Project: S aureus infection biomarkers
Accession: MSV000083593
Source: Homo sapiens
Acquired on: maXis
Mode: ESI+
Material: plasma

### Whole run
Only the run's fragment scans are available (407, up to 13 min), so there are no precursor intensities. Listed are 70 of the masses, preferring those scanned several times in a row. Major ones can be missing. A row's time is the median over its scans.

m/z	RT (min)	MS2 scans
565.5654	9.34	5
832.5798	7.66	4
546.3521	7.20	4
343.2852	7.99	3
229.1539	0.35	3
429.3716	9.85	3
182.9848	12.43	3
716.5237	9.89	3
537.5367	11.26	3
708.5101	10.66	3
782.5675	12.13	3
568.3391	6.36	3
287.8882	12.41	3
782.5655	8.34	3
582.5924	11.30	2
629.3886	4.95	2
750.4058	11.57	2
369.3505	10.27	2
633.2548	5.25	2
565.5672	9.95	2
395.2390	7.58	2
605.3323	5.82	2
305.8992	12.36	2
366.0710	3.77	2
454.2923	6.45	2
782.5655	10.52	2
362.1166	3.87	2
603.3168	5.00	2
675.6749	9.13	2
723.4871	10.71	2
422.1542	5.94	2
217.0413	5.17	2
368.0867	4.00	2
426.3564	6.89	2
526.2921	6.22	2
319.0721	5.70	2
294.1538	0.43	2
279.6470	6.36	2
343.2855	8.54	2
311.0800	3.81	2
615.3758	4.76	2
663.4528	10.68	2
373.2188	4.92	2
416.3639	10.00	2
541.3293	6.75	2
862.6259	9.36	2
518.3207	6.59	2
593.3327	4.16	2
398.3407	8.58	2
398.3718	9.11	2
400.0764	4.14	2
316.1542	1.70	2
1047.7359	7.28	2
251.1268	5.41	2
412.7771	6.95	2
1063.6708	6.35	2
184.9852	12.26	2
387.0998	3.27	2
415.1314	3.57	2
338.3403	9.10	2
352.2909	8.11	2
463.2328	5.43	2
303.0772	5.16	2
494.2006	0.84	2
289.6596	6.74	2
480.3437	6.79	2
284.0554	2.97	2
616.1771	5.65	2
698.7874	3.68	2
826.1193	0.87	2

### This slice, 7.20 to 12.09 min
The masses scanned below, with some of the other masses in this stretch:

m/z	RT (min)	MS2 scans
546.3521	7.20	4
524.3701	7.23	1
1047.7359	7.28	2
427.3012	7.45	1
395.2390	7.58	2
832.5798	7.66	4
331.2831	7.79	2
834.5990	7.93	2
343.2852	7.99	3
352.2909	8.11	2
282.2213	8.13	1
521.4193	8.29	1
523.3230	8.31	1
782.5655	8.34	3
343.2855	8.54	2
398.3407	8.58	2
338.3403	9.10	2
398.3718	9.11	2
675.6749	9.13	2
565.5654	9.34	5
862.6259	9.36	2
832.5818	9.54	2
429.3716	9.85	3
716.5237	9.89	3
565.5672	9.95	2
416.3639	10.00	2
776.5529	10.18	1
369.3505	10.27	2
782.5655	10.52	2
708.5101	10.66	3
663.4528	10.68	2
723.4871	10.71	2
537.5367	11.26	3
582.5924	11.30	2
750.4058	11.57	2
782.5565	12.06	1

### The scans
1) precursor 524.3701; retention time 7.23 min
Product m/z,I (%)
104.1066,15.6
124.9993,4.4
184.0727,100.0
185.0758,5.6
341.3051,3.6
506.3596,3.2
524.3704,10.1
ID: Fragments are those of a lysophosphatidylcholine. Mass fits LPC 18:0, C26H54NO7P, as [M+H]+.
Peak formulas, by exact mass:
104.1066: C5H14NO+
124.9993: C2H6O4P+
184.0727: C5H15NO4P+
524.3704: C26H55NO7P+ (precursor)

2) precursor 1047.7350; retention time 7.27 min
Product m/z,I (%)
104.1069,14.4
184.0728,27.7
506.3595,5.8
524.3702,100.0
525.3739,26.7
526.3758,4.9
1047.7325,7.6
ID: Appears at about the same time as scan 1, and together they fit one molecule, C26H54NO7P, as [M+H]+ there and [2M+H]+ here. That would make the ion C52H109N2O14P2+.

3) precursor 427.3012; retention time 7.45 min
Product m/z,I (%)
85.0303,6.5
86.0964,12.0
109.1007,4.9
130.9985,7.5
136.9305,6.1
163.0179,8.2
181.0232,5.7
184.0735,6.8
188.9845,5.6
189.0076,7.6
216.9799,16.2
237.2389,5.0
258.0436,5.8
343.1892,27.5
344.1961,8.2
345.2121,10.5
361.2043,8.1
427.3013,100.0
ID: Small ions: 109.1007 C8H13+, 86.0964 C5H12N+.

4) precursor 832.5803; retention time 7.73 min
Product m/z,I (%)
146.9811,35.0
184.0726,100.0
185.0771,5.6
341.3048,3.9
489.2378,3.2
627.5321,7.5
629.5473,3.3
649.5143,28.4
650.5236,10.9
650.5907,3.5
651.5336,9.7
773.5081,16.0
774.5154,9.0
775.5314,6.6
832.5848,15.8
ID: Best ion formula, uncertain: C46H84NNaO8P+. (p = 0.61). Likely class: Glycerophospholipids.
Peak formulas, by exact mass:
146.9811: C2H5NaO4P+
773.5081: C43H75NaO8P+ loss of C3H9N
832.5848: C46H84NNaO8P+ (precursor)

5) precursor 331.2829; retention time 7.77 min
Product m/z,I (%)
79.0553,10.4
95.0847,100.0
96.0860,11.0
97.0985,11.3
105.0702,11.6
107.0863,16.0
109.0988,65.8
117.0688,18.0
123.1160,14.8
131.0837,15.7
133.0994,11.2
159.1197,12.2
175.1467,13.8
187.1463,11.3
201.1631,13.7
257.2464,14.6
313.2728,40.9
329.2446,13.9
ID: Ion formula C19H39O4+; adduct and structure open. (p = 0.99).
Peak formulas, by exact mass:
95.0847: C7H11+
105.0702: C8H9+
117.0688: C9H9+
123.1160: C9H15+
175.1467: C13H19+
257.2464: C16H33O2+ loss of C3H6O2
313.2728: C19H37O3+ loss of H2O

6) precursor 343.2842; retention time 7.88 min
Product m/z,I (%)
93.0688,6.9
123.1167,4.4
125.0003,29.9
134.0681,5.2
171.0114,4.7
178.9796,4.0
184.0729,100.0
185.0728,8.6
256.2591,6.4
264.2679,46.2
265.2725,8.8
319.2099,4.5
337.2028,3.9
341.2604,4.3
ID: Small ions: 93.0688 C7H9+. Formula candidates: C21H35N4+, score 0.12.

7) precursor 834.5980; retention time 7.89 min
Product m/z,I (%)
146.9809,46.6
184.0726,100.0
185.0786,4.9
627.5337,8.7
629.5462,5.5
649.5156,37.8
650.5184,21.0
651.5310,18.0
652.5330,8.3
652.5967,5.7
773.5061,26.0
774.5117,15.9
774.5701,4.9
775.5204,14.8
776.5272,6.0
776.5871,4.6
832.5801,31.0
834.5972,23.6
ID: [M+H]+ of PC 40:6, C48H84NO8P. (p = 0.94).
Peak formulas, by exact mass:
184.0726: C5H15NO4P+
627.5337: C41H71O4+
629.5462: C41H73O4+
775.5204: C45H76O8P+ loss of C3H9N
834.5972: C48H85NO8P+ (precursor)

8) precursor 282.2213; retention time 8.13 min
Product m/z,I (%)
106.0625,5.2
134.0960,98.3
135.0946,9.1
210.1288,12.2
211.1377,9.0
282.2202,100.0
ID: Likely formula C20H27N ([M+H]+, ion C20H28N+). (p = 0.92). Likely class: Benzene and substituted derivatives. A better scan would help confirm this.
Chance of each structure for C20H27N [M+H]+:
0.29 N-phenyl-4-(2,4,4-trimethylpentan-2-yl)aniline, CC(C)(C)CC(C)(C)c1ccc(Nc2ccccc2)cc1
0.03 DBDPA, CC(C)(C)c1ccc(Nc2ccc(C(C)(C)C)cc2)cc1
0.68 something else
Peak formulas, by exact mass:
134.0960: C9H12N+
282.2202: C20H28N+ (precursor)

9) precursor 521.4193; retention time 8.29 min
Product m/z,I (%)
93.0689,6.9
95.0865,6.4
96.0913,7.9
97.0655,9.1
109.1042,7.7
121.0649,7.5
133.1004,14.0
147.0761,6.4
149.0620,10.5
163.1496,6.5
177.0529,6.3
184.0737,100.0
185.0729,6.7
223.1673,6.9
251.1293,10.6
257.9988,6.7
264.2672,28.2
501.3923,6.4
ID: Small ions: 133.1004 C10H13+, 121.0649 C8H9O+, 93.0689 C7H9+.

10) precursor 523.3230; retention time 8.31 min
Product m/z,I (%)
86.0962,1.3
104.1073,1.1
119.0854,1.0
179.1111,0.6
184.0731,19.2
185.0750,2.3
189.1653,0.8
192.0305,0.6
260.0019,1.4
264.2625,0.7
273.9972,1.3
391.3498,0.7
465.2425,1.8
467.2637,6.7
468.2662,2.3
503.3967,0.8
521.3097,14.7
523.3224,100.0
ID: Small ions: 119.0854 C9H11+, 104.1073 C5H14NO+, 86.0962 C5H12N+.

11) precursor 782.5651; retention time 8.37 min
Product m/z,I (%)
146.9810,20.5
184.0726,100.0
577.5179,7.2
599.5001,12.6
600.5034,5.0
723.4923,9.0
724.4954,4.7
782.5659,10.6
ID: Ion formula C42H82NNaO8P+; adduct and structure open. (p = 0.97). Likely class: Glycerophospholipids.
Peak formulas, by exact mass:
146.9810: C2H5NaO4P+
723.4923: C39H73NaO8P+ loss of C3H9N
782.5659: C42H82NNaO8P+ (precursor)

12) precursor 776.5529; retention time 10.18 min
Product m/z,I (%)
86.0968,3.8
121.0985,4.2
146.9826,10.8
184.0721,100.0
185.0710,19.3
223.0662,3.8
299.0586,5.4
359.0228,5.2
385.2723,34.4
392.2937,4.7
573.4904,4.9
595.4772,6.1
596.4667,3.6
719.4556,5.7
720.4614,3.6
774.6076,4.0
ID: Best ion formula, uncertain: C45H79NO7P+.
Peak formulas, by exact mass:
184.0721: C5H15NO4P+
392.2937: C27H38NO+

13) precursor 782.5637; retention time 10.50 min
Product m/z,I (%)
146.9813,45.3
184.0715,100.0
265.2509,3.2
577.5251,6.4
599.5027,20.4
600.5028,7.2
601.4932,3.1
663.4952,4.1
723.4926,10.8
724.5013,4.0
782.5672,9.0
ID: Ion formula C42H82NNaO8P+; adduct and structure open. (p = 0.97). Likely class: Glycerophospholipids.
Peak formulas, by exact mass:
146.9813: C2H5NaO4P+
723.4926: C39H73NaO8P+ loss of C3H9N
782.5672: C42H82NNaO8P+ (precursor)

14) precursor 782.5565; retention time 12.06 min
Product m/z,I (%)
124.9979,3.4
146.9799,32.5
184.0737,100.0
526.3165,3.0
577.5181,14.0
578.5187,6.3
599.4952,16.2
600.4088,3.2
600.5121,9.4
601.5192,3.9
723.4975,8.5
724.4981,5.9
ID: Best ion formula, uncertain: C42H80NNaO8P+. The selected precursor is its M+2 isotope peak. (p = 0.75)

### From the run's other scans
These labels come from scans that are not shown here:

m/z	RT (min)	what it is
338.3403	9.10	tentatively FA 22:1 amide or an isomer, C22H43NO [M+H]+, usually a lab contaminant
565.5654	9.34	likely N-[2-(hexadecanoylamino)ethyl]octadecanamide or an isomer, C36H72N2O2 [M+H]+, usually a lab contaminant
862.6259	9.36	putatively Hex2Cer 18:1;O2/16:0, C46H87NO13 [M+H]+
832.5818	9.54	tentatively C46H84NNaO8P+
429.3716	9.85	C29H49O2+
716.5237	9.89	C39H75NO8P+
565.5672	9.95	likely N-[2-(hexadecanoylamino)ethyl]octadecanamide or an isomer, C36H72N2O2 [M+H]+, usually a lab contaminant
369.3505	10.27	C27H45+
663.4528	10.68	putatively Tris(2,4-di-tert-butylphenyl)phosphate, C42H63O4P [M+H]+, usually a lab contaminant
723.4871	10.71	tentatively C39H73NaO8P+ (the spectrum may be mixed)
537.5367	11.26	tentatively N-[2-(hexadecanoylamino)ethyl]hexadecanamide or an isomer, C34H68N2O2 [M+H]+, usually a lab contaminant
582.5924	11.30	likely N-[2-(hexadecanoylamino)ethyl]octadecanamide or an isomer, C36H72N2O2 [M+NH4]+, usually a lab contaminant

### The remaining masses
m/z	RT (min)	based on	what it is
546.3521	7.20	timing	probably [M+Na]+ of the molecule that gives 524.3701 (LPC 18:0)
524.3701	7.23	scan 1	LPC 18:0, C26H54NO7P [M+H]+
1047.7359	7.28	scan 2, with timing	probably [2M+H]+ of the molecule that gives 524.3701 (LPC 18:0)
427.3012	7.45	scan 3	not assigned
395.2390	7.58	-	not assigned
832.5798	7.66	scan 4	tentatively C46H84NNaO8P+
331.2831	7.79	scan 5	C19H39O4+
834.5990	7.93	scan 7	PC 40:6, C48H84NO8P [M+H]+
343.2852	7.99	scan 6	not assigned
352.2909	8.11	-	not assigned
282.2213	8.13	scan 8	probably C20H27N [M+H]+
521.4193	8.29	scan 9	not assigned
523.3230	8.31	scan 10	not assigned
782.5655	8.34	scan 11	C42H82NNaO8P+
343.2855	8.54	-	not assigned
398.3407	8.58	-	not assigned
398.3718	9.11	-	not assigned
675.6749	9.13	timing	probably [2M+H]+ of the molecule that gives 338.3403 (tentatively FA 22:1 amide or an isomer), usually a lab contaminant
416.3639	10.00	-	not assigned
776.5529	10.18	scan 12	tentatively C45H79NO7P+
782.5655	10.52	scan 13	C42H82NNaO8P+
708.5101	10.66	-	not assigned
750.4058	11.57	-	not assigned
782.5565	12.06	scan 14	perhaps an isotope peak of C42H80NNaO8P+

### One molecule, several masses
- At 7.23 min, 3 masses probably come from one molecule, LPC 18:0 (C26H54NO7P): 524.3701 [M+H]+, 546.3521 [M+Na]+ and 1047.7359 [2M+H]+.
- At 9.10 min, 2 masses probably come from one molecule, tentatively FA 22:1 amide or an isomer (C22H43NO), usually a lab contaminant: 338.3403 [M+H]+ and 675.6749 [2M+H]+.